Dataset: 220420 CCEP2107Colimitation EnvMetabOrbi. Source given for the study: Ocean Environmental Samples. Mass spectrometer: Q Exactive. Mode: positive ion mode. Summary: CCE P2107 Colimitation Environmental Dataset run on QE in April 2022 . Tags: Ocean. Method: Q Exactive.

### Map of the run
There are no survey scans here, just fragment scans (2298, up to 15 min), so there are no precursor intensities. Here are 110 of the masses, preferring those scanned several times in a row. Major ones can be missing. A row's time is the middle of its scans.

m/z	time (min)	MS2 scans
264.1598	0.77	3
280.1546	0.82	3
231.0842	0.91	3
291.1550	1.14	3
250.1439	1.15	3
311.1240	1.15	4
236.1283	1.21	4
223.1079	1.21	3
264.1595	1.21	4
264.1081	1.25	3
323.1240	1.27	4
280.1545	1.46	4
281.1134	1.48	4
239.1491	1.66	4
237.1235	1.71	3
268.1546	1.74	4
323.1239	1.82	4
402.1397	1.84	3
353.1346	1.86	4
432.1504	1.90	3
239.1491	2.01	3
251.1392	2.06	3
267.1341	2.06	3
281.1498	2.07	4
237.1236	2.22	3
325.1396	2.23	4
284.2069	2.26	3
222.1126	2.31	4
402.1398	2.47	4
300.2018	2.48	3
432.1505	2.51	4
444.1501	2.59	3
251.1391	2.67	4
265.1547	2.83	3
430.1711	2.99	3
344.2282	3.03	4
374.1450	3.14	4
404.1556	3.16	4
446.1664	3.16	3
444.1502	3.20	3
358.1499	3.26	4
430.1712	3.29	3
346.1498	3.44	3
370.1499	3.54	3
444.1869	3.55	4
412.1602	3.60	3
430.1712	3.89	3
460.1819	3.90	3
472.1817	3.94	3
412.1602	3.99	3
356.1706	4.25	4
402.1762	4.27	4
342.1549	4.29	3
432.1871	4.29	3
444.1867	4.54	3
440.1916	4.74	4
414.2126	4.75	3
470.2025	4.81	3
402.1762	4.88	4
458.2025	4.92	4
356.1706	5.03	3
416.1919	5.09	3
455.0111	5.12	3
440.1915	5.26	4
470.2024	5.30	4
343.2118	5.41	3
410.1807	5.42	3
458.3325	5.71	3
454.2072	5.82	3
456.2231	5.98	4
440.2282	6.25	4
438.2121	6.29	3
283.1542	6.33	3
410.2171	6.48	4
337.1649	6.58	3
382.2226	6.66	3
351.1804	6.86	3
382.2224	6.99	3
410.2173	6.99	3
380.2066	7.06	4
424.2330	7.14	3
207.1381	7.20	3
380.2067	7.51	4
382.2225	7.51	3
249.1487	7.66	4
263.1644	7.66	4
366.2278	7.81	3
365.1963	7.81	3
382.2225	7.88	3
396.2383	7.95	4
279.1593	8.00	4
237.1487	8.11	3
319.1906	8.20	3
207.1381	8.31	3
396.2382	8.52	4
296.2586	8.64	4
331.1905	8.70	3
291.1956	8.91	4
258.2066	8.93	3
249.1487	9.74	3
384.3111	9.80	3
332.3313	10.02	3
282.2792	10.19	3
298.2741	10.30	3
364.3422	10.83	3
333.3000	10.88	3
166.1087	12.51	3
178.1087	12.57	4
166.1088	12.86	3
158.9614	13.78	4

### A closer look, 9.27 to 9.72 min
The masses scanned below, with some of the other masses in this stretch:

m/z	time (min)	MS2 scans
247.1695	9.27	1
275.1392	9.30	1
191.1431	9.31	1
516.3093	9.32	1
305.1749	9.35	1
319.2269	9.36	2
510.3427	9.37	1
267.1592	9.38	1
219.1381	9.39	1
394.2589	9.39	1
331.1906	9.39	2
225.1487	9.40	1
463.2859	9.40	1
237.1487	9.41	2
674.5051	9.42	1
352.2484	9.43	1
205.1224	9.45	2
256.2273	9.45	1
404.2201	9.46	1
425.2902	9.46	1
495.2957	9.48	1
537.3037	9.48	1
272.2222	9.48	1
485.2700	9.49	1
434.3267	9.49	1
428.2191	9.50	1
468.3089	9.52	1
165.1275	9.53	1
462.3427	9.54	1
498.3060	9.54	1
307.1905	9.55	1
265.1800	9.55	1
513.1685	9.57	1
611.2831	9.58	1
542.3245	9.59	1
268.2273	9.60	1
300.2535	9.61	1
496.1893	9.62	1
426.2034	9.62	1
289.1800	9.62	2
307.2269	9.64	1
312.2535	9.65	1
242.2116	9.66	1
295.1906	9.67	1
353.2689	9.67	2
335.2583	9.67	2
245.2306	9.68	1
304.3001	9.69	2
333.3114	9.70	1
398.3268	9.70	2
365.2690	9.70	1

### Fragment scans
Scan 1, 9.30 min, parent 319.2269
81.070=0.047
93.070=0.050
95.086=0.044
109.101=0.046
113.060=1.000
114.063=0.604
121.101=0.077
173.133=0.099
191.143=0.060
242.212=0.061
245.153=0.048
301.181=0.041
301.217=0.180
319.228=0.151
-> The ion is C20H31O3+.
Peak formulas, by exact mass: 319.228: C20H31O3+ precursor; 301.217: C20H29O2+ loss of H2O; 245.153: C16H21O2+ loss of C4H10O; 191.143: C13H19O+; 173.133: C13H17+; 113.060: C6H9O2+; 109.101: C8H13+; 95.086: C7H11+; 93.070: C7H9+; 81.070: C6H9+

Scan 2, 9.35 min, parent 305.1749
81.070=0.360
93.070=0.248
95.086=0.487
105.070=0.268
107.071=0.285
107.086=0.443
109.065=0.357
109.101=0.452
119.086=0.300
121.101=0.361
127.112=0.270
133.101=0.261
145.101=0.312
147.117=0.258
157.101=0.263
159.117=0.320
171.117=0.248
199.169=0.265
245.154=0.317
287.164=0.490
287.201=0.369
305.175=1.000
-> The ion is C18H25O4+.
Peak formulas, by exact mass: 305.175: C18H25O4+ precursor; 287.164: C18H23O3+ loss of H2O; 245.154: C16H21O2+ loss of C2H4O2; 171.117: C13H15+; 159.117: C12H15+; 157.101: C12H13+; 147.117: C11H15+; 127.112: C8H15O+; 119.086: C9H11+; 109.101: C8H13+; 109.065: C7H9O+; 107.086: C8H11+; 107.071: C4H11O3+; 105.070: C8H9+; 95.086: C7H11+; 93.070: C7H9+; 81.070: C6H9+

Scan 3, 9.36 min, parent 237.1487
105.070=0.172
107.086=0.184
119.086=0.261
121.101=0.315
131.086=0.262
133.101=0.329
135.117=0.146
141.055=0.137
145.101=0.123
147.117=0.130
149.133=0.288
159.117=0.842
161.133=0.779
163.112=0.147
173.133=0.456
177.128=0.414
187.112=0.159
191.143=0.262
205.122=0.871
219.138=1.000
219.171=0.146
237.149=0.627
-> The ion is C14H21O3+.
Peak formulas, by exact mass: 237.149: C14H21O3+ precursor; 219.138: C14H19O2+ loss of H2O; 205.122: C13H17O2+ loss of CH4O; 191.143: C13H19O+ loss of CH2O2; 187.112: C13H15O+; 177.128: C12H17O+ loss of C2H4O2; 173.133: C13H17+ loss of CH2O2 + H2O; 163.112: C11H15O+ loss of C3H6O2; 161.133: C12H17+ loss of C2H4O3; 159.117: C12H15+ loss of C2H6O3; 149.133: C11H17+ loss of C3H4O3; 147.117: C11H15+ loss of C3H6O3; 141.055: C7H9O3+ loss of C7H12; 135.117: C10H15+; 131.086: C10H11+; 119.086: C9H11+; 107.086: C8H11+; 105.070: C8H9+

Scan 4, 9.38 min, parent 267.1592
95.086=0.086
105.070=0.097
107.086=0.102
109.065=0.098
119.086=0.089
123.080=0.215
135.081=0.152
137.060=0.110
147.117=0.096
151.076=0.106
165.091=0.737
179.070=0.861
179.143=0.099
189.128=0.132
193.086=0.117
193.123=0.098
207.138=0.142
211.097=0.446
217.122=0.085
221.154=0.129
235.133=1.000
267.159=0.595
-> C15H23O4+; most likely C15H22O4 as [M+H]+. No structure assigned.
Peak formulas, by exact mass: 267.159: C15H23O4+ precursor; 235.133: C14H19O3+ loss of CH4O; 221.154: C14H21O2+ loss of CH2O2; 217.122: C14H17O2+; 211.097: C11H15O4+ loss of C4H8; 207.138: C13H19O2+ loss of C2H4O2; 193.123: C12H17O2+ loss of C3H6O2; 193.086: C11H13O3+ loss of C4H10O; 189.128: C13H17O+ loss of C2H6O3; 179.143: C12H19O+ loss of C3H4O3; 179.070: C10H11O3+ loss of C5H12O; 165.091: C10H13O2+; 151.076: C9H11O2+; 147.117: C11H15+; 137.060: C8H9O2+; 123.080: C8H11O+; 119.086: C9H11+; 109.065: C7H9O+; 107.086: C8H11+; 105.070: C8H9+; 95.086: C7H11+

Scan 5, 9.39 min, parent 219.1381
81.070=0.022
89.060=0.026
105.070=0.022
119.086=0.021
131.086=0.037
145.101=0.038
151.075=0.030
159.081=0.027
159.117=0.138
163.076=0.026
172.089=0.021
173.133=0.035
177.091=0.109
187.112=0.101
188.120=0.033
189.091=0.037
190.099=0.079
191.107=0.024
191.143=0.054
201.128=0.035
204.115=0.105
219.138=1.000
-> The ion is C14H19O2+.
Peak formulas, by exact mass: 219.138: C14H19O2+ precursor; 204.115: C13H16O2+•; 201.128: C14H17O+ loss of H2O; 191.143: C13H19O+ loss of CO; 191.107: C12H15O2+ loss of C2H4; 190.099: C12H14O2+•; 189.091: C12H13O2+ loss of C2H6; 188.120: C13H16O+•; 187.112: C13H15O+ loss of CH4O; 177.091: C11H13O2+ loss of C3H6; 173.133: C13H17+ loss of CH2O2; 172.089: C12H12O+•; 163.076: C10H11O2+ loss of C4H8; 159.117: C12H15+ loss of C2H4O2; 159.081: C11H11O+ loss of C3H8O; 151.075: C9H11O2+ loss of C5H8; 131.086: C10H11+ loss of C4H8O2; 119.086: C9H11+; 105.070: C8H9+; 81.070: C6H9+

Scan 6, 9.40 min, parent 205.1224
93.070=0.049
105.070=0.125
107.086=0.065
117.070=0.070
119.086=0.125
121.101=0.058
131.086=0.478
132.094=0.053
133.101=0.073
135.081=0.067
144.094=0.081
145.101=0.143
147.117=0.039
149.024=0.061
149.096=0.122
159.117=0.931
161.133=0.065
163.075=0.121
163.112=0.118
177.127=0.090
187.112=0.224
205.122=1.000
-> The ion is C13H17O2+.
Peak formulas, by exact mass: 205.122: C13H17O2+ precursor; 187.112: C13H15O+ loss of H2O; 177.127: C12H17O+ loss of CO; 163.112: C11H15O+ loss of C2H2O; 163.075: C10H11O2+ loss of C3H6; 161.133: C12H17+ loss of CO2; 159.117: C12H15+ loss of CH2O2; 149.096: C10H13O+ loss of C3H4O; 147.117: C11H15+ loss of C2H2O2; 131.086: C10H11+ loss of C3H6O2; 119.086: C9H11+ loss of C4H6O2; 117.070: C9H9+ loss of C4H8O2; 107.086: C8H11+ loss of C5H6O2; 105.070: C8H9+; 93.070: C7H9+

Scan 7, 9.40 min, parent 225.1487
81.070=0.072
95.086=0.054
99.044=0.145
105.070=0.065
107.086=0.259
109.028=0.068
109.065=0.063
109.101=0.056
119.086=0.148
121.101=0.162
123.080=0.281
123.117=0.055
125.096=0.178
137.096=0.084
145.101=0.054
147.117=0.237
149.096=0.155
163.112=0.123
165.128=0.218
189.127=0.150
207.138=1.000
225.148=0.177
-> C13H21O3+; most likely C13H20O3 as [M+H]+. No structure assigned.
Peak formulas, by exact mass: 225.148: C13H21O3+ precursor; 207.138: C13H19O2+ loss of H2O; 189.127: C13H17O+ loss of 2 H2O; 165.128: C11H17O+ loss of C2H4O2; 163.112: C11H15O+ loss of C2H6O2; 149.096: C10H13O+ loss of C3H8O2; 147.117: C11H15+ loss of C2H6O3; 137.096: C9H13O+ loss of C4H8O2; 125.096: C8H13O+; 123.117: C9H15+; 123.080: C8H11O+; 119.086: C9H11+; 109.101: C8H13+; 109.065: C7H9O+; 109.028: C6H5O2+; 107.086: C8H11+; 105.070: C8H9+; 99.044: C5H7O2+; 95.086: C7H11+; 81.070: C6H9+

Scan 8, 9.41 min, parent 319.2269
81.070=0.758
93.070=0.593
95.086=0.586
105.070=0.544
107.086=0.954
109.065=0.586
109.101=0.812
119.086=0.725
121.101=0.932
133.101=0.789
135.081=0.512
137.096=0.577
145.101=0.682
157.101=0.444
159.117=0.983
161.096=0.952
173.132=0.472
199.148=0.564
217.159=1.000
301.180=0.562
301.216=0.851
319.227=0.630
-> The ion is C20H31O3+.
Peak formulas, by exact mass: 319.227: C20H31O3+ precursor; 301.216: C20H29O2+ loss of H2O; 217.159: C15H21O+; 199.148: C15H19+; 173.132: C13H17+; 161.096: C11H13O+; 159.117: C12H15+; 157.101: C12H13+; 137.096: C9H13O+; 119.086: C9H11+; 109.101: C8H13+; 109.065: C7H9O+; 107.086: C8H11+; 105.070: C8H9+; 95.086: C7H11+; 93.070: C7H9+; 81.070: C6H9+

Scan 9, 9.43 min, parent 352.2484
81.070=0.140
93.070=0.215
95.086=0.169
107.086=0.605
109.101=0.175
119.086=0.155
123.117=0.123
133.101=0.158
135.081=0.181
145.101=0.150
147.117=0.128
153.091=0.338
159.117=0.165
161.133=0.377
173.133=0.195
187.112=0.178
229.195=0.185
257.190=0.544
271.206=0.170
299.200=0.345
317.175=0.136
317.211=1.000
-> C20H34NO4+; most likely C20H30O4 as [M+NH4]+. No structure assigned.
Peak formulas, by exact mass: 317.211: C20H29O3+ loss of H2O + NH3; 299.200: C20H27O2+ loss of 2 H2O + NH3; 271.206: C19H27O+; 257.190: C18H25O+; 229.195: C17H25+; 187.112: C13H15O+; 173.133: C13H17+; 161.133: C12H17+; 159.117: C12H15+; 153.091: C9H13O2+; 147.117: C11H15+; 123.117: C9H15+; 119.086: C9H11+; 109.101: C8H13+; 107.086: C8H11+; 95.086: C7H11+; 93.070: C7H9+; 81.070: C6H9+

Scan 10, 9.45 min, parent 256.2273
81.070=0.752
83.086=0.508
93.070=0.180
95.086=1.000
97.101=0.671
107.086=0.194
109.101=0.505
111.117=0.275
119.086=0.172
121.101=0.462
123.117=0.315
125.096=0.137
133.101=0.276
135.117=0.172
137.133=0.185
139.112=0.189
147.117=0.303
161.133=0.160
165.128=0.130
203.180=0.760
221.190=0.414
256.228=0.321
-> The ion is C15H30NO2+.
Peak formulas, by exact mass: 256.228: C15H30NO2+ precursor; 221.190: C15H25O+ loss of H2O + NH3; 203.180: C15H23+ loss of 2 H2O + NH3; 161.133: C12H17+; 139.112: C9H15O+; 137.133: C10H17+; 135.117: C10H15+; 125.096: C8H13O+; 123.117: C9H15+; 119.086: C9H11+; 111.117: C8H15+; 109.101: C8H13+; 107.086: C8H11+; 97.101: C7H13+; 95.086: C7H11+; 93.070: C7H9+; 83.086: C6H11+; 81.070: C6H9+

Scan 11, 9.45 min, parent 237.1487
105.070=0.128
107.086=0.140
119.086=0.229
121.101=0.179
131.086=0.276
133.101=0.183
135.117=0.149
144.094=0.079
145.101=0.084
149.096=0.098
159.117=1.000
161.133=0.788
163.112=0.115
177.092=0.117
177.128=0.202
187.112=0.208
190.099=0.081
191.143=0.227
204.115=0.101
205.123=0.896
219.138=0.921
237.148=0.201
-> The ion is C14H21O3+.
Peak formulas, by exact mass: 237.148: C14H21O3+ precursor; 219.138: C14H19O2+ loss of H2O; 205.123: C13H17O2+ loss of CH4O; 204.115: C13H16O2+•; 191.143: C13H19O+ loss of CH2O2; 187.112: C13H15O+; 177.128: C12H17O+ loss of C2H4O2; 177.092: C11H13O2+ loss of C3H8O; 163.112: C11H15O+ loss of C3H6O2; 161.133: C12H17+ loss of C2H4O3; 159.117: C12H15+ loss of C2H6O3; 149.096: C10H13O+ loss of C4H8O2; 135.117: C10H15+; 131.086: C10H11+; 119.086: C9H11+; 107.086: C8H11+; 105.070: C8H9+

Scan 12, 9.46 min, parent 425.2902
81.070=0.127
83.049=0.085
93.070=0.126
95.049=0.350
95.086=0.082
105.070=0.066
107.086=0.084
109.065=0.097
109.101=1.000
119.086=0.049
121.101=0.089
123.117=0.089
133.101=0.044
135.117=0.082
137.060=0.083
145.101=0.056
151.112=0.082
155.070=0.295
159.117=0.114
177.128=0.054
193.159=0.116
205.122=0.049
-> The ion is C24H41O6+.
Peak formulas, by exact mass: 205.122: C13H17O2+; 193.159: C13H21O+; 177.128: C12H17O+; 159.117: C12H15+; 155.070: C8H11O3+; 151.112: C10H15O+; 137.060: C8H9O2+; 135.117: C10H15+; 123.117: C9H15+; 119.086: C9H11+; 109.101: C8H13+; 109.065: C7H9O+; 107.086: C8H11+; 105.070: C8H9+; 95.086: C7H11+; 95.049: C6H7O+; 93.070: C7H9+; 83.049: C5H7O+; 81.070: C6H9+

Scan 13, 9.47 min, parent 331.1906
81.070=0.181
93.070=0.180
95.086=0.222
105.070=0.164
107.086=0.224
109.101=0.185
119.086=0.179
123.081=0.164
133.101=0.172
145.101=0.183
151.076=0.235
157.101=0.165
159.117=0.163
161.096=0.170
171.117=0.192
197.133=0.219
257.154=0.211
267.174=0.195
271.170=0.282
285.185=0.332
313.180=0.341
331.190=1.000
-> The ion is C20H27O4+.
Peak formulas, by exact mass: 331.190: C20H27O4+ precursor; 313.180: C20H25O3+ loss of H2O; 285.185: C19H25O2+ loss of CH2O2; 271.170: C18H23O2+ loss of C2H4O2; 267.174: C19H23O+ loss of CH2O2 + H2O; 257.154: C17H21O2+ loss of C3H6O2; 197.133: C15H17+; 171.117: C13H15+; 161.096: C11H13O+; 159.117: C12H15+; 157.101: C12H13+; 151.076: C9H11O2+; 123.081: C8H11O+; 119.086: C9H11+; 109.101: C8H13+; 107.086: C8H11+; 105.070: C8H9+; 95.086: C7H11+; 93.070: C7H9+; 81.070: C6H9+

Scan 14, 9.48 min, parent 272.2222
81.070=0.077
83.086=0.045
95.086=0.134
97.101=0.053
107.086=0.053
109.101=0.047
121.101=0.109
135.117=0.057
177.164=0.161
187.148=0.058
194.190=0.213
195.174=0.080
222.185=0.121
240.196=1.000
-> The ion is C15H30NO3+.
Peak formulas, by exact mass: 240.196: C14H26NO2+ loss of CH4O; 222.185: C14H24NO+; 195.174: C13H23O+ loss of C2H7NO2; 194.190: C13H24N+ loss of C2H6O3; 187.148: C14H19+; 177.164: C13H21+; 135.117: C10H15+; 109.101: C8H13+; 107.086: C8H11+; 97.101: C7H13+; 95.086: C7H11+; 83.086: C6H11+; 81.070: C6H9+

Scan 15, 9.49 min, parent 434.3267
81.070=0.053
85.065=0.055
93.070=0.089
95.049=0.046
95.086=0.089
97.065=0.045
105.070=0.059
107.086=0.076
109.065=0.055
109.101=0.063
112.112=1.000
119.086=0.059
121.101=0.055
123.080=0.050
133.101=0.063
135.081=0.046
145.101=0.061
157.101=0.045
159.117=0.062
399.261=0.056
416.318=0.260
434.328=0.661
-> The ion is C26H44NO4+. This scan alone may not settle the call.
Peak formulas, by exact mass: 434.328: C26H44NO4+ precursor; 159.117: C12H15+; 157.101: C12H13+; 123.080: C8H11O+; 119.086: C9H11+; 112.112: C7H14N+; 109.101: C8H13+; 109.065: C7H9O+; 107.086: C8H11+; 105.070: C8H9+; 97.065: C6H9O+; 95.086: C7H11+; 95.049: C6H7O+; 93.070: C7H9+; 85.065: C5H9O+; 81.070: C6H9+

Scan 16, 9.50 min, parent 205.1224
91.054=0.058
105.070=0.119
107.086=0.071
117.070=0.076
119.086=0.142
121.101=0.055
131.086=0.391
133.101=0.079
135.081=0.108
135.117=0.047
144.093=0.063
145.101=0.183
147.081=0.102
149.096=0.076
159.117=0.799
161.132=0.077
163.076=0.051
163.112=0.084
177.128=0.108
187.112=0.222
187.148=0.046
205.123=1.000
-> The ion is C13H17O2+.
Peak formulas, by exact mass: 205.123: C13H17O2+ precursor; 187.112: C13H15O+ loss of H2O; 177.128: C12H17O+ loss of CO; 163.112: C11H15O+ loss of C2H2O; 163.076: C10H11O2+ loss of C3H6; 161.132: C12H17+ loss of CO2; 159.117: C12H15+ loss of CH2O2; 149.096: C10H13O+ loss of C3H4O; 147.081: C10H11O+ loss of C3H6O; 135.117: C10H15+ loss of C3H2O2; 131.086: C10H11+ loss of C3H6O2; 119.086: C9H11+ loss of C4H6O2; 117.070: C9H9+ loss of C4H8O2; 107.086: C8H11+ loss of C5H6O2; 105.070: C8H9+; 91.054: C7H7+

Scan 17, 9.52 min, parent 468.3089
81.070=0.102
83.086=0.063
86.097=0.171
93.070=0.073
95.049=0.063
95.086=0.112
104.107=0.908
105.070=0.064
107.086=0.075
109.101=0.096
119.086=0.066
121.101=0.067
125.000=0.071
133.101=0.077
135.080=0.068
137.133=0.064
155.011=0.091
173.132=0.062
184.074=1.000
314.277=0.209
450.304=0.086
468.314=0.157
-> Lipid: LPC 14:0 (C22H46NO7P, [M+H]+).
Peak formulas, by exact mass: 468.314: C22H47NO7P+ precursor; 184.074: C5H15NO4P+; 173.132: C13H17+; 155.011: C3H8O5P+; 137.133: C10H17+; 125.000: C2H6O4P+; 119.086: C9H11+; 109.101: C8H13+; 107.086: C8H11+; 105.070: C8H9+; 104.107: C5H14NO+; 95.086: C7H11+; 95.049: C6H7O+; 93.070: C7H9+; 86.097: C5H12N+; 83.086: C6H11+; 81.070: C6H9+

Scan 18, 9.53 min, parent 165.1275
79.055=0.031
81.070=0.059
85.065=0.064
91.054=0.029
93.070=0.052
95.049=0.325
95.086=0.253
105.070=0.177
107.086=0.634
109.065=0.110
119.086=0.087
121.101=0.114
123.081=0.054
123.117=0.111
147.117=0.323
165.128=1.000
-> The ion is C11H17O+.
Peak formulas, by exact mass: 165.128: C11H17O+ precursor; 147.117: C11H15+ loss of H2O; 123.117: C9H15+ loss of C2H2O; 123.081: C8H11O+ loss of C3H6; 119.086: C9H11+ loss of C2H6O; 109.065: C7H9O+ loss of C4H8; 107.086: C8H11+ loss of C3H6O; 105.070: C8H9+ loss of C3H8O; 95.086: C7H11+ loss of C4H6O; 95.049: C6H7O+ loss of C5H10; 93.070: C7H9+ loss of C4H8O; 91.054: C7H7+ loss of C4H10O; 85.065: C5H9O+ loss of C6H8; 81.070: C6H9+ loss of C5H8O; 79.055: C6H7+ loss of C5H10O

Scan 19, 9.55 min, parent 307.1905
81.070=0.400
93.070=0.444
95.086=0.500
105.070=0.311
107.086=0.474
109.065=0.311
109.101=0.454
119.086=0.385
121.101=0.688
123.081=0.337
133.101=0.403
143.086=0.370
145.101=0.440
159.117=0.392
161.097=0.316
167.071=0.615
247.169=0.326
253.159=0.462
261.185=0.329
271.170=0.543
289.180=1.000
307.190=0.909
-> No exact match. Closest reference: parthenolide, C=C1C(=O)OC2C1CCC(C)=CCCC1(C)OC21 ([M+H]+ 249.1485), shifted by +58.0419 (+C3H6O). That gives C18H26O4 ([M+H]+). The formula is firmer than the structure.
Peak formulas, by exact mass: 307.190: C18H27O4+ precursor; 289.180: C18H25O3+ loss of H2O; 271.170: C18H23O2+ loss of 2 H2O; 261.185: C17H25O2+ loss of CH2O2; 253.159: C18H21O+ loss of 3 H2O; 247.169: C16H23O2+ loss of C2H4O2; 161.097: C11H13O+; 159.117: C12H15+; 143.086: C11H11+; 123.081: C8H11O+; 119.086: C9H11+; 109.101: C8H13+; 109.065: C7H9O+; 107.086: C8H11+; 105.070: C8H9+; 95.086: C7H11+; 93.070: C7H9+; 81.070: C6H9+

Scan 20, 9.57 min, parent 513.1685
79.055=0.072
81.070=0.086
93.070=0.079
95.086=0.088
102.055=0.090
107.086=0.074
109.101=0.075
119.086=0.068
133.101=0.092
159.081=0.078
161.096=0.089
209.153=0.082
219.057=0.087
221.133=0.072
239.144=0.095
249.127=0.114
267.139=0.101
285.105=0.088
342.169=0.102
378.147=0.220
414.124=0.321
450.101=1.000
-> Low-mass fragments fit 119.086 C9H11+, 109.101 C8H13+, 107.086 C8H11+, 102.055 C4H8NO2+, 95.086 C7H11+, 93.070 C7H9+, 81.070 C6H9+, 79.055 C6H7+. Formula: undetermined. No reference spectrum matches.

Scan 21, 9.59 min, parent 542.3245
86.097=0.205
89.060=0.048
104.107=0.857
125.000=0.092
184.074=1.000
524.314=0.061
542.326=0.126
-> LPC 20:5, C28H48NO7P, [M+H]+; lysophosphatidylcholine by its class-specific fragments.
Peak formulas, by exact mass: 542.326: C28H49NO7P+ precursor; 524.314: C28H47NO6P+ loss of H2O; 184.074: C5H15NO4P+; 125.000: C2H6O4P+; 104.107: C5H14NO+; 86.097: C5H12N+

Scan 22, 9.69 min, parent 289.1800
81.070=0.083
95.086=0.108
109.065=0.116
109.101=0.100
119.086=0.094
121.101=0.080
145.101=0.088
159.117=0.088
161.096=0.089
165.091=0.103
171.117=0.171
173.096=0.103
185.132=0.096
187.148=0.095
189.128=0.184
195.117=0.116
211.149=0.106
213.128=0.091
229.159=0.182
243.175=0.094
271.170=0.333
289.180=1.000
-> The ion is C18H25O3+.
Peak formulas, by exact mass: 289.180: C18H25O3+ precursor; 271.170: C18H23O2+ loss of H2O; 243.175: C17H23O+ loss of CH2O2; 229.159: C16H21O+ loss of C2H4O2; 213.128: C15H17O+ loss of C3H8O2; 211.149: C16H19+ loss of C2H6O3; 195.117: C15H15+; 189.128: C13H17O+; 187.148: C14H19+; 185.132: C14H17+; 173.096: C12H13O+; 171.117: C13H15+; 165.091: C10H13O2+; 161.096: C11H13O+; 159.117: C12H15+; 119.086: C9H11+; 109.101: C8H13+; 109.065: C7H9O+; 95.086: C7H11+; 81.070: C6H9+

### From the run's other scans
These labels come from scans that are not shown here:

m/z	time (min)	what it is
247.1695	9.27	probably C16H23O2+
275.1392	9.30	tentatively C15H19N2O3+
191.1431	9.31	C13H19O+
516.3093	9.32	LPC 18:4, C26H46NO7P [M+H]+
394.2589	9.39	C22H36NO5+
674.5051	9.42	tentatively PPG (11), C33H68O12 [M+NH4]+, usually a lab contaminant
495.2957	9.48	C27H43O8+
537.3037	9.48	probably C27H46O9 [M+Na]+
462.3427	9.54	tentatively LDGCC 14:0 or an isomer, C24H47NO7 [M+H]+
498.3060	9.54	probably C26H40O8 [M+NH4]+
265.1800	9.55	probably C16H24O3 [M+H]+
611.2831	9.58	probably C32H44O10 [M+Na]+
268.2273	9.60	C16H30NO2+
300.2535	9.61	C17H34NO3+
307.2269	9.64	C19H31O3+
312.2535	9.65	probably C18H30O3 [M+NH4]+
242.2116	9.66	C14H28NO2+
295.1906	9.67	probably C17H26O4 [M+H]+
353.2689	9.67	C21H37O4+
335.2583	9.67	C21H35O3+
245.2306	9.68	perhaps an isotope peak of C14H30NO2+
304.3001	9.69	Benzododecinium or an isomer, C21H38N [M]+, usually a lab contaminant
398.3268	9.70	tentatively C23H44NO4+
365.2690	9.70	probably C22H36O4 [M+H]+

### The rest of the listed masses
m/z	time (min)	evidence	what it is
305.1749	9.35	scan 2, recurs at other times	C18H25O4+ (perhaps background, or a peak's tail)
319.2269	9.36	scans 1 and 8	C20H31O3+
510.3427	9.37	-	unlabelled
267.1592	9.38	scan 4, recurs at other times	probably C15H22O4 [M+H]+ (perhaps background, or a peak's tail)
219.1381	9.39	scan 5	C14H19O2+
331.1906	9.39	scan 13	C20H27O4+
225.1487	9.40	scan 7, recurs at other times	probably C13H20O3 [M+H]+ (perhaps background, or a peak's tail)
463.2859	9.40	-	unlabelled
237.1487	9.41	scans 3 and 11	C14H21O3+
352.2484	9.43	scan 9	probably C20H30O4 [M+NH4]+
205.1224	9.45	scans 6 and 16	C13H17O2+
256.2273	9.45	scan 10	C15H30NO2+
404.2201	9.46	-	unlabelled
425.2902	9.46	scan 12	C24H41O6+
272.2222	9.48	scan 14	C15H30NO3+
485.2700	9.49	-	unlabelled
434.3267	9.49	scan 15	probably C26H44NO4+
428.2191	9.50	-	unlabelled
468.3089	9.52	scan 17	LPC 14:0, C22H46NO7P [M+H]+
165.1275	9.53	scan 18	C11H17O+
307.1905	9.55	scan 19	probably C18H26O4 [M+H]+
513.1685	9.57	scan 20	unlabelled
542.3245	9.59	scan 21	LPC 20:5, C28H48NO7P [M+H]+
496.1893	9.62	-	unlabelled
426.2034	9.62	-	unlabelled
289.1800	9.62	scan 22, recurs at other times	C18H25O3+ (perhaps background, or a peak's tail)
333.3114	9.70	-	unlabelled